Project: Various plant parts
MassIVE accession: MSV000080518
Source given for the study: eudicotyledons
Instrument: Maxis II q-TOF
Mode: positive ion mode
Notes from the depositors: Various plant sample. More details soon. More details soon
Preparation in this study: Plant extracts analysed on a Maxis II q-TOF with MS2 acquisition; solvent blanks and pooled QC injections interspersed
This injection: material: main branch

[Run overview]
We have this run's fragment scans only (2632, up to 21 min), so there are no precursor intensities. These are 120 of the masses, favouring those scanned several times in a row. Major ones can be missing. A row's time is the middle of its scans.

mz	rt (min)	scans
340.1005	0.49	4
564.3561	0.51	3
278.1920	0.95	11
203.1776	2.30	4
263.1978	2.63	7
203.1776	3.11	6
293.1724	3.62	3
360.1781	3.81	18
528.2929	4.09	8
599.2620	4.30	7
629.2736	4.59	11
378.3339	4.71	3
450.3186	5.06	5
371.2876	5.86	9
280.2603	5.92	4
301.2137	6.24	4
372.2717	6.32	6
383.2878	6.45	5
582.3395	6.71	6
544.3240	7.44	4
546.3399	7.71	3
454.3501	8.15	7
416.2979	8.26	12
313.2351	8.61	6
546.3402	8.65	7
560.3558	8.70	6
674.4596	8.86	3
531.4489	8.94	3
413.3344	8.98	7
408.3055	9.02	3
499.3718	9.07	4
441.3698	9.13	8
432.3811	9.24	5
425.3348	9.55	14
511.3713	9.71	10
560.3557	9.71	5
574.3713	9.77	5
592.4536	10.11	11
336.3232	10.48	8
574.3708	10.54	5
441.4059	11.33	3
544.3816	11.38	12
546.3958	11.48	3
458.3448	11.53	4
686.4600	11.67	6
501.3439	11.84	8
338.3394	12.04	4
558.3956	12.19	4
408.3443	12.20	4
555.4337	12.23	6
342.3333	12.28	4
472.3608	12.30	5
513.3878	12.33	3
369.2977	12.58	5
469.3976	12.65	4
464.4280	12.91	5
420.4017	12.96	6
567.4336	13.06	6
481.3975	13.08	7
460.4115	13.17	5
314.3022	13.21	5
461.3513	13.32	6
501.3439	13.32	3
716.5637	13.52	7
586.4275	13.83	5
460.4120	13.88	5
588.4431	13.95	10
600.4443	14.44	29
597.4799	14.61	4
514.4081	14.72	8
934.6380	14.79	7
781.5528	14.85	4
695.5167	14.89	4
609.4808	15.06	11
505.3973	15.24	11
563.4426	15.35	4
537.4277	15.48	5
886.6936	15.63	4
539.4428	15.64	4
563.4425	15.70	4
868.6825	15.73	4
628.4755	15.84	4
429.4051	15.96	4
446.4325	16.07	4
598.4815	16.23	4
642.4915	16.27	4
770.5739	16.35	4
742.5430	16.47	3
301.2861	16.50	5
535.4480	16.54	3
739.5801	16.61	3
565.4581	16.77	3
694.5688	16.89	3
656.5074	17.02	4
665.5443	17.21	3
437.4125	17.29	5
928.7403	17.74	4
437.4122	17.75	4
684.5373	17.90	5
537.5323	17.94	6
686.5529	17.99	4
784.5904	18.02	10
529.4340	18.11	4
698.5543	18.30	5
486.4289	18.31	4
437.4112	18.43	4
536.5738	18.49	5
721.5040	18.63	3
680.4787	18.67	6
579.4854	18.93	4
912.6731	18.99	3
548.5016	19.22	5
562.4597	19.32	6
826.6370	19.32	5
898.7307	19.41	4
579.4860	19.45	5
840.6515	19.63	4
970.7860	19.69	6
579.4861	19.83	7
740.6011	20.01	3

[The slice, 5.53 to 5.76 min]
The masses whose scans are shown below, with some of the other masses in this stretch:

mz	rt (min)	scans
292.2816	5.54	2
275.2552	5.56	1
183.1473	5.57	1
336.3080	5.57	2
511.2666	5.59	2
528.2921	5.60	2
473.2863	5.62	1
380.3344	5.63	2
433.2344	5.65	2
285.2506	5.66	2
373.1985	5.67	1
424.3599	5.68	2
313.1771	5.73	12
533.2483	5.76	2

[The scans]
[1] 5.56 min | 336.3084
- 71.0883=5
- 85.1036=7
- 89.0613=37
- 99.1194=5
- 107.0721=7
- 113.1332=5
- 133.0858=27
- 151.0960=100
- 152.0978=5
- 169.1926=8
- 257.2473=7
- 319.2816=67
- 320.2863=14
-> Tentatively Triethylene Glycol Monododecyl Ether, CCCCCCCCCCCCOCCOCCOCCO or a related isomer (C18H38O4, [M+NH4]+). Class: Organooxygen compounds.
Assigned peaks: 113.1332 C8H17+; 151.0960 C6H15O4+ loss of C12H27N; 257.2473 C16H33O2+; 319.2816 C18H39O4+ loss of NH3

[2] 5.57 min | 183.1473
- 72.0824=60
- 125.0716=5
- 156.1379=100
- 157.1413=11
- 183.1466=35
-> Likely formula C10H18N2O ([M+H]+, ion C10H19N2O+). This scan alone may not settle the call.
Assigned peaks: 72.0824 C4H10N+ loss of C6H9NO; 125.0716 C6H9N2O+ loss of C4H10; 156.1379 C9H18NO+ loss of HCN; 183.1466 C10H19N2O+ (precursor)
Candidates, with the chance of each: N-(1-cyano-2-methylpropyl)-3-methylbutanamide, CC(C)CC(=O)NC(C#N)C(C)C as [M+H]+ 7%; Valrocemide, CCCC(CCC)C(=O)NCC(N)=O as [M+H-H2O]+ 4%; N-(1-cyano-2-methylpropyl)-2,2-dimethylpropanamide, CC(C)C(C#N)NC(=O)C(C)(C)C as [M+H]+ 3%; not listed 86%

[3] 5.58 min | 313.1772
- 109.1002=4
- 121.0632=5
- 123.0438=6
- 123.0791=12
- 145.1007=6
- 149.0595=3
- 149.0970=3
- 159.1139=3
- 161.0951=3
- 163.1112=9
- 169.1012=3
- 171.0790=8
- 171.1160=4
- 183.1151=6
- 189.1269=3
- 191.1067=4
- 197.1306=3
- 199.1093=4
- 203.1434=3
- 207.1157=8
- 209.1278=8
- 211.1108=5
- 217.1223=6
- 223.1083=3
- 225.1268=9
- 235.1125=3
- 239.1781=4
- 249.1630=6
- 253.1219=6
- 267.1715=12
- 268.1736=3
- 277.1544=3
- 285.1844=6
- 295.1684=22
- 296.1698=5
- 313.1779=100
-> The ion is C20H25O3+. This scan alone may not settle the call.
Assigned peaks: 109.1002 C8H13+; 121.0632 C8H9O+ loss of C12H16O2; 123.0438 C7H7O2+ loss of C13H18O; 123.0791 C8H11O+ loss of C12H14O2; 145.1007 C11H13+ loss of C9H12O3; 149.0595 C9H9O2+ loss of C11H16O; 149.0970 C10H13O+ loss of C10H12O2; 161.0951 C11H13O+ loss of C9H12O2; 163.1112 C11H15O+ loss of C9H10O2; 169.1012 C13H13+ loss of C7H12O3; 171.0790 C12H11O+ loss of C8H14O2; 171.1160 C13H15+ loss of C7H10O3; 183.1151 C14H15+ loss of C6H10O3; 189.1269 C13H17O+ loss of C7H8O2; 191.1067 C12H15O2+ loss of C8H10O; 197.1306 C15H17+ loss of C5H8O3; 199.1093 C14H15O+ loss of C6H10O2; 203.1434 C14H19O+ loss of C6H6O2; 207.1157 C16H15+ loss of C4H10O3; 211.1108 C15H15O+ loss of C5H10O2; 217.1223 C14H17O2+ loss of C6H8O; 225.1268 C16H17O+ loss of C4H8O2; 235.1125 C17H15O+; 239.1781 C18H23+ loss of C2H2O3; 249.1630 C19H21+ loss of CH2O2 + H2O; 253.1219 C17H17O2+ loss of C3H8O; 267.1715 C19H23O+ loss of CH2O2; 285.1844 C19H25O2+ loss of CO; 295.1684 C20H23O2+ loss of H2O; 313.1779 C20H25O3+ (precursor)

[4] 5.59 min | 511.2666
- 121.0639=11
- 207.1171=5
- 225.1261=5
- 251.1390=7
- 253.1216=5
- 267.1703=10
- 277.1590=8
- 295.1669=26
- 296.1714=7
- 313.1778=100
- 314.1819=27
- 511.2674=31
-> Likely formula C30H38O7 ([M+H]+, ion C30H39O7+). This scan alone may not settle the call.
Assigned peaks: 121.0639 C8H9O+; 207.1171 C16H15+; 225.1261 C16H17O+; 253.1216 C17H17O2+; 277.1590 C20H21O+; 295.1669 C20H23O2+; 313.1778 C20H25O3+ loss of C10H14O4; 511.2674 C30H39O7+ (precursor)

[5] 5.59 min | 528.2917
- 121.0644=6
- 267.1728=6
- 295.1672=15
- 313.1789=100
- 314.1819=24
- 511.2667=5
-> Appears at about the same time as scan 4, and the two masses fit one molecule, C30H38O7, as [M+H]+ there and [M+NH4]+ here. From this scan alone: Ranked ion formulas (unconfirmed): C25H42N3O9+ 0.38; C29H42N3O4S+ 0.10.

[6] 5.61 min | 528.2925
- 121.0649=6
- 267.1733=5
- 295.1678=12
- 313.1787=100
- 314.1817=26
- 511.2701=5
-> Comes out with scan 4, and the two masses fit one molecule, C30H38O7, as [M+H]+ there and [M+NH4]+ here. Going by this scan only: Ranked ion formulas (unconfirmed): C28H43NNaO7+ 0.14.

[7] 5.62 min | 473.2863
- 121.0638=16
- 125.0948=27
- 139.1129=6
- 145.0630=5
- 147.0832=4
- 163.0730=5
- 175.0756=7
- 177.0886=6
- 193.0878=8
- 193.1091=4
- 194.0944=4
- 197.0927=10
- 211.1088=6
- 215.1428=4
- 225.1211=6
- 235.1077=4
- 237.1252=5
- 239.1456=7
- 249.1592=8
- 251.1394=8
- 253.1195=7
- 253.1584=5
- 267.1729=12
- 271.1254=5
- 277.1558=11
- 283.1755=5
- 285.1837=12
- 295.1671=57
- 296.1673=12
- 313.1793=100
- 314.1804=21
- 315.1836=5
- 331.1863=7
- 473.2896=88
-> Ranked ion formulas (unconfirmed): C23H41N2O8+ 0.13.

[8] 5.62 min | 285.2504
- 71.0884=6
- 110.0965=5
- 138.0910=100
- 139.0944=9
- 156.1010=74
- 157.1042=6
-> Likely formula C16H29NO2 ([M+NH4]+, ion C16H33N2O2+).
Assigned peaks: 110.0965 C7H12N+ loss of C9H21NO2; 138.0910 C8H12NO+; 156.1010 C8H14NO2+ loss of C8H19N
Candidates for C16H29NO2 [M+NH4]+, with the chance of each: CCCCCCCCOC(=O)CCCCCCC#N (in silico) 14%; CCCCC(CC)COC(=O)CCCCCCC#N (in silico) 5%; not listed 81%

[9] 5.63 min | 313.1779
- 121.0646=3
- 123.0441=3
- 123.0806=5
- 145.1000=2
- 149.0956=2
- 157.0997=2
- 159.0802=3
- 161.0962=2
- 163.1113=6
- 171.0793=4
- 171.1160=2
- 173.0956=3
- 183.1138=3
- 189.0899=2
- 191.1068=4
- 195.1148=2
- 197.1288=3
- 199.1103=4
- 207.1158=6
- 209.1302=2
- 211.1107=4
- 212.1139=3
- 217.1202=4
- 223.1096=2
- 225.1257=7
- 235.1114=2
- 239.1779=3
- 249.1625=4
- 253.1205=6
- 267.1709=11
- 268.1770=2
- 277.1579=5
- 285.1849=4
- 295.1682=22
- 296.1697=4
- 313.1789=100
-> The ion is C20H25O3+. This scan alone may not settle the call.
Assigned peaks: 121.0646 C8H9O+ loss of C12H16O2; 123.0441 C7H7O2+ loss of C13H18O; 123.0806 C8H11O+ loss of C12H14O2; 145.1000 C11H13+ loss of C9H12O3; 149.0956 C10H13O+ loss of C10H12O2; 157.0997 C12H13+ loss of C8H12O3; 159.0802 C11H11O+ loss of C9H14O2; 161.0962 C11H13O+ loss of C9H12O2; 163.1113 C11H15O+ loss of C9H10O2; 171.0793 C12H11O+ loss of C8H14O2; 171.1160 C13H15+ loss of C7H10O3; 173.0956 C12H13O+ loss of C8H12O2; 189.0899 C12H13O2+ loss of C8H12O; 191.1068 C12H15O2+ loss of C8H10O; 195.1148 C15H15+ loss of C5H10O3; 199.1103 C14H15O+ loss of C6H10O2; 207.1158 C16H15+ loss of C4H10O3; 209.1302 C16H17+ loss of C4H8O3; 211.1107 C15H15O+ loss of C5H10O2; 217.1202 C14H17O2+ loss of C6H8O; 223.1096 C16H15O+ loss of C4H10O2; 225.1257 C16H17O+ loss of C4H8O2; 235.1114 C17H15O+; 239.1779 C18H23+ loss of C2H2O3; 249.1625 C19H21+ loss of CH2O2 + H2O; 253.1205 C17H17O2+ loss of C3H8O; 267.1709 C19H23O+ loss of CH2O2; 277.1579 C20H21O+ loss of 2 H2O; 285.1849 C19H25O2+ loss of CO; 295.1682 C20H23O2+ loss of H2O; 313.1789 C20H25O3+ (precursor)

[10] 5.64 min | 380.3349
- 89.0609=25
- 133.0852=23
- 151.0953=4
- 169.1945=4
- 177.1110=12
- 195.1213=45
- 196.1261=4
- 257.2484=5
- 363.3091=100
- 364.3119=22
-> Tentatively 3,6,9,12-Tetraoxatetracosan-1-ol, CCCCCCCCCCCCOCCOCCOCCOCCO or a related isomer (C20H42O5, [M+NH4]+). Class: Organooxygen compounds.
Assigned peaks: 151.0953 C6H15O4+; 169.1945 C12H25+; 195.1213 C8H19O5+ loss of C12H27N; 363.3091 C20H43O5+ loss of NH3

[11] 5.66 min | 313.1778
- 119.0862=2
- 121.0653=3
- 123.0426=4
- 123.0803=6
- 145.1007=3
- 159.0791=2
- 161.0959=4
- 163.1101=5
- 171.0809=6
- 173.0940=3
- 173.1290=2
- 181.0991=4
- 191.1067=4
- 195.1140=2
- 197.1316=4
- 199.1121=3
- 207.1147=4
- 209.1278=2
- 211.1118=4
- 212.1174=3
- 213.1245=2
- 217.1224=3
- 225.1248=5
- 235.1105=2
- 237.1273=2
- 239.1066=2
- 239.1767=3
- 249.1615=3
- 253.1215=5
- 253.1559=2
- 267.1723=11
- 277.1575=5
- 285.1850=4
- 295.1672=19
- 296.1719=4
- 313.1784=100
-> The ion is C20H25O3+. This scan alone may not settle the call.
Assigned peaks: 119.0862 C9H11+ loss of C11H14O3; 121.0653 C8H9O+ loss of C12H16O2; 123.0426 C7H7O2+ loss of C13H18O; 123.0803 C8H11O+ loss of C12H14O2; 145.1007 C11H13+ loss of C9H12O3; 159.0791 C11H11O+ loss of C9H14O2; 161.0959 C11H13O+ loss of C9H12O2; 163.1101 C11H15O+ loss of C9H10O2; 171.0809 C12H11O+ loss of C8H14O2; 173.0940 C12H13O+ loss of C8H12O2; 181.0991 C14H13+ loss of C6H12O3; 191.1067 C12H15O2+ loss of C8H10O; 197.1316 C15H17+ loss of C5H8O3; 199.1121 C14H15O+ loss of C6H10O2; 207.1147 C16H15+ loss of C4H10O3; 211.1118 C15H15O+ loss of C5H10O2; 213.1245 C15H17O+ loss of C5H8O2; 217.1224 C14H17O2+ loss of C6H8O; 225.1248 C16H17O+ loss of C4H8O2; 235.1105 C17H15O+; 237.1273 C17H17O+ loss of C3H8O2; 239.1066 C16H15O2+ loss of C4H10O; 239.1767 C18H23+ loss of C2H2O3; 249.1615 C19H21+ loss of CH2O2 + H2O; 253.1215 C17H17O2+ loss of C3H8O; 253.1559 C18H21O+ loss of C2H4O2; 267.1723 C19H23O+ loss of CH2O2; 277.1575 C20H21O+ loss of 2 H2O; 285.1850 C19H25O2+ loss of CO; 295.1672 C20H23O2+ loss of H2O; 313.1784 C20H25O3+ (precursor)

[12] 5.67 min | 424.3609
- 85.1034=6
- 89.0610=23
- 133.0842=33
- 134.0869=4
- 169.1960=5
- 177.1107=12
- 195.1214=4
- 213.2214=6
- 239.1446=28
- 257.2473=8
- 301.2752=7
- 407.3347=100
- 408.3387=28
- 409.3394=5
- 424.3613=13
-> Tentatively Laureth-5, CCCCCCCCCCCCOCCOCCOCCOCCOCCO or a related isomer (C22H46O6, [M+NH4]+). Class: Organooxygen compounds.
Assigned peaks: 169.1960 C12H25+; 195.1214 C8H19O5+; 213.2214 C14H29O+; 407.3347 C22H47O6+ loss of NH3; 424.3613 C22H50NO6+ (precursor)

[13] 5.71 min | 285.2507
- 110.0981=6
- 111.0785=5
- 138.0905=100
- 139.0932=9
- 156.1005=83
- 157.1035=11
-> Likely formula C16H29NO2 ([M+NH4]+, ion C16H33N2O2+).
Assigned peaks: 110.0981 C7H12N+ loss of C9H21NO2; 111.0785 C7H11O+ loss of C9H22N2O; 138.0905 C8H12NO+; 156.1005 C8H14NO2+ loss of C8H19N
Candidates for C16H29NO2 [M+NH4]+, with the chance of each: CCCCCCCCOC(=O)CCCCCCC#N (in silico) 14%; CCCCC(CC)COC(=O)CCCCCCC#N (in silico) 5%; not listed 81%

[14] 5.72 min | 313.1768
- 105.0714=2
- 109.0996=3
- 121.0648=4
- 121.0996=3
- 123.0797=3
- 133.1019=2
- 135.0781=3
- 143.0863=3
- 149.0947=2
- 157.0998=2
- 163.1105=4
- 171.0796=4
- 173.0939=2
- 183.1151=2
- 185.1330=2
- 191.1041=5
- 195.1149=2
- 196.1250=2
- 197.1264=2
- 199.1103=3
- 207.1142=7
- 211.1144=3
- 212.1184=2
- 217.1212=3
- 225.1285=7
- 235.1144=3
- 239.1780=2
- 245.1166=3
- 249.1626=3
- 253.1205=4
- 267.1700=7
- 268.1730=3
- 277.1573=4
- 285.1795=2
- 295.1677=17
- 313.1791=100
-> The ion is C20H25O3+.
Assigned peaks: 105.0714 C8H9+; 109.0996 C8H13+; 121.0648 C8H9O+ loss of C12H16O2; 121.0996 C9H13+ loss of C11H12O3; 123.0797 C8H11O+ loss of C12H14O2; 133.1019 C10H13+ loss of C10H12O3; 143.0863 C11H11+ loss of C9H14O3; 149.0947 C10H13O+ loss of C10H12O2; 157.0998 C12H13+ loss of C8H12O3; 163.1105 C11H15O+ loss of C9H10O2; 171.0796 C12H11O+ loss of C8H14O2; 173.0939 C12H13O+ loss of C8H12O2; 183.1151 C14H15+ loss of C6H10O3; 185.1330 C14H17+ loss of C6H8O3; 191.1041 C12H15O2+ loss of C8H10O; 195.1149 C15H15+ loss of C5H10O3; 199.1103 C14H15O+ loss of C6H10O2; 207.1142 C16H15+ loss of C4H10O3; 217.1212 C14H17O2+ loss of C6H8O; 225.1285 C16H17O+ loss of C4H8O2; 239.1780 C18H23+ loss of C2H2O3; 245.1166 C15H17O3+ loss of C5H8; 249.1626 C19H21+ loss of CH2O2 + H2O; 253.1205 C17H17O2+ loss of C3H8O; 277.1573 C20H21O+ loss of 2 H2O; 295.1677 C20H23O2+ loss of H2O; 313.1791 C20H25O3+ (precursor)

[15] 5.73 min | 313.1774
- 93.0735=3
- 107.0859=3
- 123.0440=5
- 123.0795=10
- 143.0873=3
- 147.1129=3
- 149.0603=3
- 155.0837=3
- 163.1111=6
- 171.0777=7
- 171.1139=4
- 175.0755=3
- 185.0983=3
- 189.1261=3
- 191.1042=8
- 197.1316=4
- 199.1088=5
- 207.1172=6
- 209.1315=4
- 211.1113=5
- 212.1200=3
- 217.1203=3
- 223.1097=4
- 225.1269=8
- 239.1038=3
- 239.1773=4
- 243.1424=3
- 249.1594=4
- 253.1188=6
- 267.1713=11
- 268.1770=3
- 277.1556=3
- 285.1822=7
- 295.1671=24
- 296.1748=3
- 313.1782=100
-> The ion is C20H25O3+. This scan alone may not settle the call.
Assigned peaks: 107.0859 C8H11+; 123.0440 C7H7O2+ loss of C13H18O; 123.0795 C8H11O+ loss of C12H14O2; 149.0603 C9H9O2+ loss of C11H16O; 155.0837 C12H11+ loss of C8H14O3; 163.1111 C11H15O+ loss of C9H10O2; 175.0755 C11H11O2+ loss of C9H14O; 189.1261 C13H17O+ loss of C7H8O2; 191.1042 C12H15O2+ loss of C8H10O; 197.1316 C15H17+ loss of C5H8O3; 207.1172 C16H15+ loss of C4H10O3; 209.1315 C16H17+ loss of C4H8O3; 211.1113 C15H15O+ loss of C5H10O2; 217.1203 C14H17O2+ loss of C6H8O; 223.1097 C16H15O+ loss of C4H10O2; 225.1269 C16H17O+ loss of C4H8O2; 239.1038 C16H15O2+ loss of C4H10O; 239.1773 C18H23+ loss of C2H2O3; 253.1188 C17H17O2+ loss of C3H8O; 267.1713 C19H23O+ loss of CH2O2; 277.1556 C20H21O+ loss of 2 H2O; 285.1822 C19H25O2+ loss of CO; 295.1671 C20H23O2+ loss of H2O; 313.1782 C20H25O3+ (precursor)

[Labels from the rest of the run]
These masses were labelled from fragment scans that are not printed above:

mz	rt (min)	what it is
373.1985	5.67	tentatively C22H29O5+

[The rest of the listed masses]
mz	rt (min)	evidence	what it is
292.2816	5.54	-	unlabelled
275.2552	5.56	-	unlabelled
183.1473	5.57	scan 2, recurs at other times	probably C10H18N2O [M+H]+ (perhaps background, or a peak's tail)
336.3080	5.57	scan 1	tentatively Triethylene Glycol Monododecyl Ether or an isomer, C18H38O4 [M+NH4]+, usually a lab contaminant
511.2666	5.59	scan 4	probably C30H38O7 [M+H]+
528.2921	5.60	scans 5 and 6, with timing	probably [M+NH4]+ of the molecule that gives 511.2666 (C30H38O7)
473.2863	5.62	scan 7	unlabelled
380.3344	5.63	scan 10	tentatively 3,6,9,12-Tetraoxatetracosan-1-ol or an isomer, C20H42O5 [M+NH4]+, usually a lab contaminant
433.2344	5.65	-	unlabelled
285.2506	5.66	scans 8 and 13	probably C16H29NO2 [M+NH4]+
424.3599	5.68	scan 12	tentatively Laureth-5 or an isomer, C22H46O6 [M+NH4]+, usually a lab contaminant
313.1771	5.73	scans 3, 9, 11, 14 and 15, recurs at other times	probably C20H25O3+ (perhaps background, or a peak's tail)
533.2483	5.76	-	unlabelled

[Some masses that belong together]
- At 5.59 min, 2 masses probably come from one molecule, C30H38O7: 511.2666 [M+H]+ and 528.2921 [M+NH4]+.